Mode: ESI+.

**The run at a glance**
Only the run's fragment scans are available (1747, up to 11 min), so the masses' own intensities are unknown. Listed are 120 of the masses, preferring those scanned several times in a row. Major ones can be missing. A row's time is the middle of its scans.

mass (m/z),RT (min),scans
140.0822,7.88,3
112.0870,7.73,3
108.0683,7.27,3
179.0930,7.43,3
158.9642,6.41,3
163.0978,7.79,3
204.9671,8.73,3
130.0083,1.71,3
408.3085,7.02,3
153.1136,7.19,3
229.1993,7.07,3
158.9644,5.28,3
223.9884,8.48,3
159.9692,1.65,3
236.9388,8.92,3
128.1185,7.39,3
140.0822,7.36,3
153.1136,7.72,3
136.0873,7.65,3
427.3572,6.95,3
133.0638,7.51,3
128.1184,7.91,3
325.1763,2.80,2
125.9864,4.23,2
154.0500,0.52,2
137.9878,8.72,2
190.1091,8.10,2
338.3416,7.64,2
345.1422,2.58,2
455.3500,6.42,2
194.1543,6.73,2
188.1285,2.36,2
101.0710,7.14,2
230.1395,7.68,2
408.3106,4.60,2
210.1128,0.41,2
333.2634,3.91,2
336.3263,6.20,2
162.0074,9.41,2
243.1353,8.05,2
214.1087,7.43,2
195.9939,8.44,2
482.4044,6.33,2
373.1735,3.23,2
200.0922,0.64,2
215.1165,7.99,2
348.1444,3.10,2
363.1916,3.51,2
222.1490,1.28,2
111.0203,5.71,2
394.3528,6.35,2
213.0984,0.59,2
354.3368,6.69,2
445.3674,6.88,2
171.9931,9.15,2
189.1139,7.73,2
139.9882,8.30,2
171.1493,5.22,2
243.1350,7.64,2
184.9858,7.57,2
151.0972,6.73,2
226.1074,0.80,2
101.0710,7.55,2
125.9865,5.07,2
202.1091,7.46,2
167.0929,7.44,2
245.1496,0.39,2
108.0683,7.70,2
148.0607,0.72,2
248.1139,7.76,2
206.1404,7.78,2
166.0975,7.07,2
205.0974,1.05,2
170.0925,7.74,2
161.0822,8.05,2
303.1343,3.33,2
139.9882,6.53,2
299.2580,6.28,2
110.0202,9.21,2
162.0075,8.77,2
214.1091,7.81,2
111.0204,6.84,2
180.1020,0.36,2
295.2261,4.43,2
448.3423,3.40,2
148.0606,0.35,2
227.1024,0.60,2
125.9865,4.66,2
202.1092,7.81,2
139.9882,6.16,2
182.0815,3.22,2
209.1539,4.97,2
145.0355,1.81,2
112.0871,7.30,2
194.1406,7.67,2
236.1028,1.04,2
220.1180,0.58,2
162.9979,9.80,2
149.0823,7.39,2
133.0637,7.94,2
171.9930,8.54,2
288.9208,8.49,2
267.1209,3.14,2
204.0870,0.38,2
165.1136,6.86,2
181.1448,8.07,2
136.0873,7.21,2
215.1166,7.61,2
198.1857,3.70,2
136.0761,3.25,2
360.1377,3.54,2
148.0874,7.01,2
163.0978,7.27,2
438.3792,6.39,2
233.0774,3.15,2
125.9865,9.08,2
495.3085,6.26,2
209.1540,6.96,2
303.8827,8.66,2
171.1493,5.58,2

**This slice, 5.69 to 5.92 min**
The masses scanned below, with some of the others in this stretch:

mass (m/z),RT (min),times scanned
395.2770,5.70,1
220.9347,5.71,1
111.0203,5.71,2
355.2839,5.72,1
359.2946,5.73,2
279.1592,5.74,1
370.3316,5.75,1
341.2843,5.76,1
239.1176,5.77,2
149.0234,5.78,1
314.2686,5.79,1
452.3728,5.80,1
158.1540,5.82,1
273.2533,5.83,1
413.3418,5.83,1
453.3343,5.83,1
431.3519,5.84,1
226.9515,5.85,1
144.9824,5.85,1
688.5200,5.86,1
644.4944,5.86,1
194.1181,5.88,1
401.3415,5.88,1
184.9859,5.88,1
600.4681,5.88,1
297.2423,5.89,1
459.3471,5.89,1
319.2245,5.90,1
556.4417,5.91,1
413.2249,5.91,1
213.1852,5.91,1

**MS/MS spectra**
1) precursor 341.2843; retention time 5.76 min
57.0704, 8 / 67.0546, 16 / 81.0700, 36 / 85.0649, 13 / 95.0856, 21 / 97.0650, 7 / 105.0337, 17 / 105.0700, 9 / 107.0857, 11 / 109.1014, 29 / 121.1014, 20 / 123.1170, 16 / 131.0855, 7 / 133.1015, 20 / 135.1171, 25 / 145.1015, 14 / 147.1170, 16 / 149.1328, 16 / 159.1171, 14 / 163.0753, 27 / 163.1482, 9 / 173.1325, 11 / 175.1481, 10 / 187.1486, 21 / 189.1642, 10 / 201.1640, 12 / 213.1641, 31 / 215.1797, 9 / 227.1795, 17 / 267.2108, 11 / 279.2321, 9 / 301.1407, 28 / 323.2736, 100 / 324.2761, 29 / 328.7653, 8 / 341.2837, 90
Ion formula C24H37O+; adduct and structure open. Likely class: Steroids and steroid derivatives.
Annotated peaks: 341.2837 C24H37O+ (precursor) | 323.2736 C24H35+ (loss of H2O) | 267.2108 C20H27+ (loss of C4H10O) | 227.1795 C17H23+ | 215.1797 C16H23+ | 213.1641 C16H21+ | 201.1640 C15H21+ | 189.1642 C14H21+ | 187.1486 C14H19+ | 175.1481 C13H19+ | 173.1325 C13H17+ | 163.1482 C12H19+ | 159.1171 C12H15+ | 149.1328 C11H17+ | 147.1170 C11H15+ | 145.1015 C11H13+ | 135.1171 C10H15+ | 133.1015 C10H13+ | 131.0855 C10H11+ | 123.1170 C9H15+ | 121.1014 C9H13+ | 109.1014 C8H13+ | 107.0857 C8H11+ | 105.0700 C8H9+ | 105.0337 C7H5O+ | 97.0650 C6H9O+ | 95.0856 C7H11+ | 85.0649 C5H9O+ | 81.0700 C6H9+ | 67.0546 C5H7+ | 57.0704 C4H9+

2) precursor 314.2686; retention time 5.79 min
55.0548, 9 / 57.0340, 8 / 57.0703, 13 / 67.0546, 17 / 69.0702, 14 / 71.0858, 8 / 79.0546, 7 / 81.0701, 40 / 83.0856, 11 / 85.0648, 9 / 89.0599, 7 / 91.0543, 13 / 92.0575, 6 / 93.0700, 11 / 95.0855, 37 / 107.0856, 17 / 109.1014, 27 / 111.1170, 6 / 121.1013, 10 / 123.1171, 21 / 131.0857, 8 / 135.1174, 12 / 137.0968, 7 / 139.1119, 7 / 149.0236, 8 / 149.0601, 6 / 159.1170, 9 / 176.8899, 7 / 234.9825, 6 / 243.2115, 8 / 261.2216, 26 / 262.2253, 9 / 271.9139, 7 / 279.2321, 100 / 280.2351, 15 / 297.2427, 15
Ion formula C18H36NO3+; adduct and structure open.
Annotated peaks: 297.2427 C18H33O3+ (loss of NH3) | 279.2321 C18H31O2+ (loss of H2O + NH3) | 261.2216 C18H29O+ (loss of 2 H2O + NH3) | 243.2115 C18H27+ | 159.1170 C12H15+ | 139.1119 C9H15O+ | 137.0968 C9H13O+ | 135.1174 C10H15+ | 131.0857 C10H11+ | 123.1171 C9H15+ | 121.1013 C9H13+ | 111.1170 C8H15+ | 109.1014 C8H13+ | 107.0856 C8H11+ | 95.0855 C7H11+ | 93.0700 C7H9+ | 91.0543 C7H7+ | 85.0648 C5H9O+ | 83.0856 C6H11+ | 81.0701 C6H9+ | 79.0546 C6H7+ | 71.0858 C5H11+ | 69.0702 C5H9+ | 67.0546 C5H7+ | 57.0703 C4H9+ | 57.0340 C3H5O+ | 55.0548 C4H7+

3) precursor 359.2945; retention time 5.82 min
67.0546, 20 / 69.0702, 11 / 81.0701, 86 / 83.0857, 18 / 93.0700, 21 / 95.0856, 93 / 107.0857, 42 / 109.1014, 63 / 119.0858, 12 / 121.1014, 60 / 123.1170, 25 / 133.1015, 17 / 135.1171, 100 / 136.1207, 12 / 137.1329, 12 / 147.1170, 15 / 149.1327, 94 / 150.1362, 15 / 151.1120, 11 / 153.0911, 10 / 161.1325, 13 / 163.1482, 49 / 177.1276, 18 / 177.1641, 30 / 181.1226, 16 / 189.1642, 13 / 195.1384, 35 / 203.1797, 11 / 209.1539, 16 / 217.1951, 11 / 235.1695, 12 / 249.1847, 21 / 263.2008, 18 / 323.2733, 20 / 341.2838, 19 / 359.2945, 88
[M+H-H2O]+ of Lithocholic acid (C24H40O3); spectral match. CC(CCC(=O)O)C1CCC2C3CCC4CC(O)CCC4(C)C3CCC12C.
Annotated peaks: 359.2945 C24H39O2+ (precursor) | 341.2838 C24H37O+ (loss of H2O) | 323.2733 C24H35+ (loss of 2 H2O) | 263.2008 C17H27O2+ (loss of C7H12) | 249.1847 C16H25O2+ | 235.1695 C15H23O2+ | 217.1951 C16H25+ | 209.1539 C13H21O2+ | 203.1797 C15H23+ | 195.1384 C12H19O2+ | 189.1642 C14H21+ | 181.1226 C11H17O2+ | 177.1641 C13H21+ | 177.1276 C12H17O+ | 163.1482 C12H19+ | 161.1325 C12H17+ | 153.0911 C9H13O2+ | 149.1327 C11H17+ | 147.1170 C11H15+ | 137.1329 C10H17+ | 135.1171 C10H15+ | 133.1015 C10H13+ | 123.1170 C9H15+ | 121.1014 C9H13+ | 119.0858 C9H11+ | 109.1014 C8H13+ | 107.0857 C8H11+ | 95.0856 C7H11+ | 93.0700 C7H9+ | 83.0857 C6H11+ | 81.0701 C6H9+ | 69.0702 C5H9+ | 67.0546 C5H7+

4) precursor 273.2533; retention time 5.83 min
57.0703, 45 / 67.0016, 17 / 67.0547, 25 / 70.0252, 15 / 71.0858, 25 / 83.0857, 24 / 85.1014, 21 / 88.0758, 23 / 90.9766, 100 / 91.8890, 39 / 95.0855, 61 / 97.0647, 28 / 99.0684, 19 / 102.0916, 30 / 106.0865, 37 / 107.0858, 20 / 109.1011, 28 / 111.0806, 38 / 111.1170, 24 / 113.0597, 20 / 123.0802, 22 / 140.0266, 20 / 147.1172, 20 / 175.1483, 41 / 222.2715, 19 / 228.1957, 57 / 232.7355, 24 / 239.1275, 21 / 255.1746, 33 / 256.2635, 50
Mass differences fit C2H7N to 228.1957. Fragments with one fitting formula: 111.1170 C8H15+, 109.1011 C8H13+, 106.0865 C4H12NO2+, 102.0916 C5H12NO+, 95.0855 C7H11+, 88.0758 C4H10NO+, 85.1014 C6H13+, 83.0857 C6H11+, 71.0858 C5H11+, 67.0547 C5H7+, 57.0703 C4H9+.

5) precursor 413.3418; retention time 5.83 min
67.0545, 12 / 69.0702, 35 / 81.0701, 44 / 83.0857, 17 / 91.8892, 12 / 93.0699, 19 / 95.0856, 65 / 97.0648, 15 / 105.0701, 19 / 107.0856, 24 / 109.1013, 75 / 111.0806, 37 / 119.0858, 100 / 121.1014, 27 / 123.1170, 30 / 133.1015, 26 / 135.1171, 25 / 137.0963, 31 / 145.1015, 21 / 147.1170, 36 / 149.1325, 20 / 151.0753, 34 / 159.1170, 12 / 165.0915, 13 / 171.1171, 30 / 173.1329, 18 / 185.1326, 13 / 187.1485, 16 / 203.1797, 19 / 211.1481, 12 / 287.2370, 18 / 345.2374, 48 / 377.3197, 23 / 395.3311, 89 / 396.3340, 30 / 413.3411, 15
C28H45O2+; most likely C28H44O2 as [M+H]+. No structure assigned.
Annotated peaks: 413.3411 C28H45O2+ (precursor) | 395.3311 C28H43O+ (loss of H2O) | 377.3197 C28H41+ (loss of 2 H2O) | 287.2370 C20H31O+ | 211.1481 C16H19+ | 203.1797 C15H23+ | 187.1485 C14H19+ | 185.1326 C14H17+ | 173.1329 C13H17+ | 171.1171 C13H15+ | 165.0915 C10H13O2+ | 159.1170 C12H15+ | 151.0753 C9H11O2+ | 149.1325 C11H17+ | 147.1170 C11H15+ | 145.1015 C11H13+ | 137.0963 C9H13O+ | 135.1171 C10H15+ | 133.1015 C10H13+ | 123.1170 C9H15+ | 121.1014 C9H13+ | 119.0858 C9H11+ | 111.0806 C7H11O+ | 109.1013 C8H13+ | 107.0856 C8H11+ | 105.0701 C8H9+ | 97.0648 C6H9O+ | 95.0856 C7H11+ | 93.0699 C7H9+ | 83.0857 C6H11+ | 81.0701 C6H9+ | 69.0702 C5H9+ | 67.0545 C5H7+

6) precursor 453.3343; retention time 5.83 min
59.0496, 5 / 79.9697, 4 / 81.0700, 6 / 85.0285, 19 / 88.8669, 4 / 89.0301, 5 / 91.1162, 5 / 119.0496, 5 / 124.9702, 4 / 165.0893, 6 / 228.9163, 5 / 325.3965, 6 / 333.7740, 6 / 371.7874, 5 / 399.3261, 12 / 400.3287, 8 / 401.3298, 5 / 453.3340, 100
Ion formula C28H46NaO3+; adduct and structure open. This ion alone may not settle the call.

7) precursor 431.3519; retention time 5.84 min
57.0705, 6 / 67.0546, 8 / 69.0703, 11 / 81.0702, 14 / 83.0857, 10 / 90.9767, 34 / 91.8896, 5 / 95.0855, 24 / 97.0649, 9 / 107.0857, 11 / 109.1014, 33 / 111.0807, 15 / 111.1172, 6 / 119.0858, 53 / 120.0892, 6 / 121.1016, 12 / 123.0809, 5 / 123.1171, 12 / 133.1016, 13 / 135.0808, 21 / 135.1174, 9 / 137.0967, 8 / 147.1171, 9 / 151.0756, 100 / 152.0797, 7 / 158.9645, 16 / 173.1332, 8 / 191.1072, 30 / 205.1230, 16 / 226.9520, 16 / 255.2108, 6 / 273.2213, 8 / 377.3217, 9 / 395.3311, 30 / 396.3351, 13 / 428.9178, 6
C28H47O3+; most likely C28H46O3 as [M+H]+. No structure assigned.
Annotated peaks: 395.3311 C28H43O+ (loss of 2 H2O) | 377.3217 C28H41+ (loss of 3 H2O) | 273.2213 C19H29O+ | 255.2108 C19H27+ | 205.1230 C13H17O2+ | 191.1072 C12H15O2+ | 173.1332 C13H17+ | 151.0756 C9H11O2+ | 147.1171 C11H15+ | 137.0967 C9H13O+ | 135.1174 C10H15+ | 135.0808 C9H11O+ | 133.1016 C10H13+ | 123.1171 C9H15+ | 123.0809 C8H11O+ | 121.1016 C9H13+ | 119.0858 C9H11+ | 111.1172 C8H15+ | 111.0807 C7H11O+ | 109.1014 C8H13+ | 107.0857 C8H11+ | 97.0649 C6H9O+ | 95.0855 C7H11+ | 83.0857 C6H11+ | 81.0702 C6H9+ | 69.0703 C5H9+ | 67.0546 C5H7+ | 57.0705 C4H9+
Ranked candidates for C28H46O3 [M+H]+: Cc1c(O)cc2c(c1C)OC(C)(CCCC(C)CCCC(C)CCC1OC1(C)C)CC2 (in silico), p=5% | Cc1c(O)cc2c(c1C)OC(C)(CCCC(C)CCCC(C)CCCC(C)C=O)CC2 (in silico), p=3% | Cc1cc(O)c(C)c2c1OC(C)(CCCC(C)CCCC(C)CCC1OC1(C)C)CC2 (in silico), p=3% | not listed, p=89%

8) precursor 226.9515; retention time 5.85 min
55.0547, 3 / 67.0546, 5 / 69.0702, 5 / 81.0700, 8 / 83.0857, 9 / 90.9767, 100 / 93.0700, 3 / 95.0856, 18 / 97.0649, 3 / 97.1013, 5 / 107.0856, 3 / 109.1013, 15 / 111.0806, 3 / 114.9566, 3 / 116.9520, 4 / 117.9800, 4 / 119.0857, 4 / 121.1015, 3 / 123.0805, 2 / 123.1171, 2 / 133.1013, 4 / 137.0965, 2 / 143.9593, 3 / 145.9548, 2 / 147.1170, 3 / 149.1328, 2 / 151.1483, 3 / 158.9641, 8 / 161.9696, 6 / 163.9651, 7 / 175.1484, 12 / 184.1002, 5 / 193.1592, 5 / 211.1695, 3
Likely salt cluster ion.

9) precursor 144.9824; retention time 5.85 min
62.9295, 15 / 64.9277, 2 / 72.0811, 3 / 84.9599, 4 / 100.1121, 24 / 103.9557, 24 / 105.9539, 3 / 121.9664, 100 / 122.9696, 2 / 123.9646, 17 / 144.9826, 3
Likely inorganic or metal-containing ion.

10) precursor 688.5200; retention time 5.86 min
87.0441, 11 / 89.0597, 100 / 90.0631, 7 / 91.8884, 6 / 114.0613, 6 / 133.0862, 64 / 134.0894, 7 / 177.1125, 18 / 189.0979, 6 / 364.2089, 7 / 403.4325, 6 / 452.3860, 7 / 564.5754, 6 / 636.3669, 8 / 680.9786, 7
C34H74NO12+; most likely C34H70O12 as [M+NH4]+. No structure assigned.
Annotated peaks: 177.1125 C8H17O4+ | 133.0862 C6H13O3+ | 89.0597 C4H9O2+ | 87.0441 C4H7O2+
Ranked candidates for C34H70O12 [M+NH4]+: CCCCCCCCCCCCOCCOCCOCCOCCOCCOCCOCCOCCOCCOCCOCCO, p=36% | CCCCCCCCCCC(C)OCCOCCOCCOCCOCCOCCOCCOCCOCCOCCOCCO (in silico), p=4% | not listed, p=60%

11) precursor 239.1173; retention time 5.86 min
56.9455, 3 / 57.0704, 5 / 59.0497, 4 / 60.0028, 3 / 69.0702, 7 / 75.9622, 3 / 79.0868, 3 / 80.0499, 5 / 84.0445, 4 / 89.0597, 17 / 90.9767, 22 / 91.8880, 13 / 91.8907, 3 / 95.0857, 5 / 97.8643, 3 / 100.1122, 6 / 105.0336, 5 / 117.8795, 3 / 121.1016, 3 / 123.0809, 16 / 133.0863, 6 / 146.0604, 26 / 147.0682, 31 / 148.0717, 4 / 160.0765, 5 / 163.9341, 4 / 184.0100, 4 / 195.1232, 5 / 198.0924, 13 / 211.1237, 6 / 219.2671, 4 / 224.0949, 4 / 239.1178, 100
Ion formula probably C15H15N2O+. This scan alone may not settle the call.
Annotated peaks: 239.1178 C15H15N2O+ (precursor) | 224.0949 C14H12N2O+• | 211.1237 C14H15N2+ (loss of CO) | 198.0924 C13H12NO+ (loss of C2H3N) | 160.0765 C10H10NO+ (loss of C5H5N) | 147.0682 C9H9NO+• | 146.0604 C9H8NO+ (loss of C6H7N) | 123.0809 C8H11O+ | 105.0336 C7H5O+ | 95.0857 C7H11+ | 84.0445 C4H6NO+ | 80.0499 C5H6N+ | 69.0702 C5H9+ | 59.0497 C3H7O+ | 57.0704 C4H9+

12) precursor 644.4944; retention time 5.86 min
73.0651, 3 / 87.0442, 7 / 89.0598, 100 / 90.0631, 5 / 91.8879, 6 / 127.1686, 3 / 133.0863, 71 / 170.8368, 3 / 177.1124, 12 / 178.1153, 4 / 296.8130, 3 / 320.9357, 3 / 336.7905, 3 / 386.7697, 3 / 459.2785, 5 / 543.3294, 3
C32H70NO11+; most likely C32H66O11 as [M+NH4]+. No structure assigned.
Annotated peaks: 177.1124 C8H17O4+ | 133.0863 C6H13O3+ | 89.0598 C4H9O2+ | 87.0442 C4H7O2+
Ranked candidates for C32H66O11 [M+NH4]+: CCCCCCCCCCCCOCCOCCOCCOCCOCCOCCOCCOCCOCCOCCO, p=37% | CC(C)CC(C)CC(CC(C)C)OCCOCCOCCOCCOCCOCCOCCOCCOCCOCCO, p=6% | CCCCCCCCCCC(C)OCCOCCOCCOCCOCCOCCOCCOCCOCCOCCO (in silico), p=4% | not listed, p=53%

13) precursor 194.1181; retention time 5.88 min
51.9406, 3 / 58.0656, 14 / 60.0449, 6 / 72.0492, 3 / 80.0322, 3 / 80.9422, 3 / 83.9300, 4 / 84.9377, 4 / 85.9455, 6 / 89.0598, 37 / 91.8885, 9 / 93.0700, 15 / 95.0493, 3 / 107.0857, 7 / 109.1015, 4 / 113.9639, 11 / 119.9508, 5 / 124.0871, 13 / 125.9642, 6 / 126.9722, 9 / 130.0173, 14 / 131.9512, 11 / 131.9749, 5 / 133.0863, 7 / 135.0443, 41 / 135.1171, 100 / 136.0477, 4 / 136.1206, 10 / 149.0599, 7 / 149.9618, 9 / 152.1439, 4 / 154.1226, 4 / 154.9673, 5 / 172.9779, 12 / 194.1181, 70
Ion formula probably C11H16NO2+.
Annotated peaks: 194.1181 C11H16NO2+ (precursor) | 149.0599 C9H9O2+ (loss of C2H7N) | 135.1171 C10H15+ (loss of CHNO2) | 135.0443 C8H7O2+ (loss of C3H9N) | 109.1015 C8H13+ (loss of C3H3NO2) | 107.0857 C8H11+ (loss of C3H5NO2) | 93.0700 C7H9+ | 60.0449 C2H6NO+ | 58.0656 C3H8N+

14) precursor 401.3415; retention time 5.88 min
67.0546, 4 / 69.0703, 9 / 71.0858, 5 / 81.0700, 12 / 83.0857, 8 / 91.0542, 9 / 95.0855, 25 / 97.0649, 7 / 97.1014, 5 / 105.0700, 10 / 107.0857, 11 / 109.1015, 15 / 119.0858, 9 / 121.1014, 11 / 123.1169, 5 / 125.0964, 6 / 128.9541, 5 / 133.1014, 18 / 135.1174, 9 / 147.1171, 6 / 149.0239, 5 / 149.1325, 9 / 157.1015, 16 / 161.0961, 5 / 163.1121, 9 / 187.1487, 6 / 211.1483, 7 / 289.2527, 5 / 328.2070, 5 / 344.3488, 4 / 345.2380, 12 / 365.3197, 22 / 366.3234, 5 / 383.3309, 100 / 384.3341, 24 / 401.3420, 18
Ion formula C27H45O2+; adduct and structure open.
Annotated peaks: 401.3420 C27H45O2+ (precursor) | 383.3309 C27H43O+ (loss of H2O) | 365.3197 C27H41+ (loss of 2 H2O) | 289.2527 C20H33O+ | 211.1483 C16H19+ | 187.1487 C14H19+ | 163.1121 C11H15O+ | 161.0961 C11H13O+ | 157.1015 C12H13+ | 149.1325 C11H17+ | 147.1171 C11H15+ | 135.1174 C10H15+ | 133.1014 C10H13+ | 125.0964 C8H13O+ | 123.1169 C9H15+ | 121.1014 C9H13+ | 119.0858 C9H11+ | 109.1015 C8H13+ | 107.0857 C8H11+ | 105.0700 C8H9+ | 97.1014 C7H13+ | 97.0649 C6H9O+ | 95.0855 C7H11+ | 91.0542 C7H7+ | 83.0857 C6H11+ | 81.0700 C6H9+ | 71.0858 C5H11+ | 69.0703 C5H9+ | 67.0546 C5H7+

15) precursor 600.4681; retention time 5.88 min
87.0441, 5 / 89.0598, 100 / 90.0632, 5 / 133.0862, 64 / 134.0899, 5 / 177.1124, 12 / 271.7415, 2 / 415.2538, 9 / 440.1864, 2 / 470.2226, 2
Likely Polidocanol, CCCCCCCCCCCCOCCOCCOCCOCCOCCOCCOCCOCCOCCO or a close isomer (C30H62O10, [M+NH4]+).
Annotated peaks: 415.2538 C18H39O10+ | 177.1124 C8H17O4+ | 133.0862 C6H13O3+ | 89.0598 C4H9O2+ | 87.0441 C4H7O2+

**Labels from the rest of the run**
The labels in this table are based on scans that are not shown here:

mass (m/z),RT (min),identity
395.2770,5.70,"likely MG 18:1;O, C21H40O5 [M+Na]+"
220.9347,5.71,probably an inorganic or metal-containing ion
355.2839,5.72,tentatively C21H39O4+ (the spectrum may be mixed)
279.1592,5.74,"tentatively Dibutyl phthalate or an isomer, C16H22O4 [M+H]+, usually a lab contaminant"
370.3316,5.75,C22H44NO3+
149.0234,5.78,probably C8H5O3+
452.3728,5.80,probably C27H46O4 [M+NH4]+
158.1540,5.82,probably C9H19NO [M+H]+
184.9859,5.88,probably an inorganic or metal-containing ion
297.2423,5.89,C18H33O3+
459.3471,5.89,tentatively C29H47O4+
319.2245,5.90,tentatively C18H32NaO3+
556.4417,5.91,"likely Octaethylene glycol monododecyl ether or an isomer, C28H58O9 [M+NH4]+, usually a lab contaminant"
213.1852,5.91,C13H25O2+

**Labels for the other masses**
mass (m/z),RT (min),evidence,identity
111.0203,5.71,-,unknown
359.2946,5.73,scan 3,"putatively Lithocholic acid, C24H40O3 [M+H-H2O]+"
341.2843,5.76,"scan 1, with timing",probably [M+H-2H2O]+ of the molecule that gives 359.2946 (putatively Lithocholic acid)
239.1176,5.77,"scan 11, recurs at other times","tentatively C15H15N2O+ (perhaps background, or a peak's tail)"
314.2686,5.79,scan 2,C18H36NO3+
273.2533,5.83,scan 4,unknown
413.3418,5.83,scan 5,probably C28H44O2 [M+H]+
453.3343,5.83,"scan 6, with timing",probably [M+Na]+ of the molecule that gives 431.3519 (C28H46O3)
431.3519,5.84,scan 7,probably C28H46O3 [M+H]+
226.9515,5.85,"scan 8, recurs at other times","probably a salt cluster ion (perhaps background, or a peak's tail)"
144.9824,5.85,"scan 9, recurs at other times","probably an inorganic or metal-containing ion (perhaps background, or a peak's tail)"
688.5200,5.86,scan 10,"probably C34H70O12 [M+NH4]+, in a PEG-type series, so probably a contaminant"
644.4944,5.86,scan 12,"probably C32H66O11 [M+NH4]+, in a PEG-type series, so probably a contaminant"
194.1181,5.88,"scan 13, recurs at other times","tentatively C11H16NO2+ (perhaps background, or a peak's tail)"
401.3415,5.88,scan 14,C27H45O2+
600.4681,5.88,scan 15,"likely Polidocanol or an isomer, C30H62O10 [M+NH4]+, usually a lab contaminant"
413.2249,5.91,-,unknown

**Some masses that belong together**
- At 5.73 min, 2 masses probably come from one molecule, putatively Lithocholic acid (C24H40O3): 359.2946 [M+H-H2O]+ and 341.2843 [M+H-2H2O]+.
- At 5.84 min, 2 masses probably come from one molecule, C28H46O3: 431.3519 [M+H]+ and 453.3343 [M+Na]+.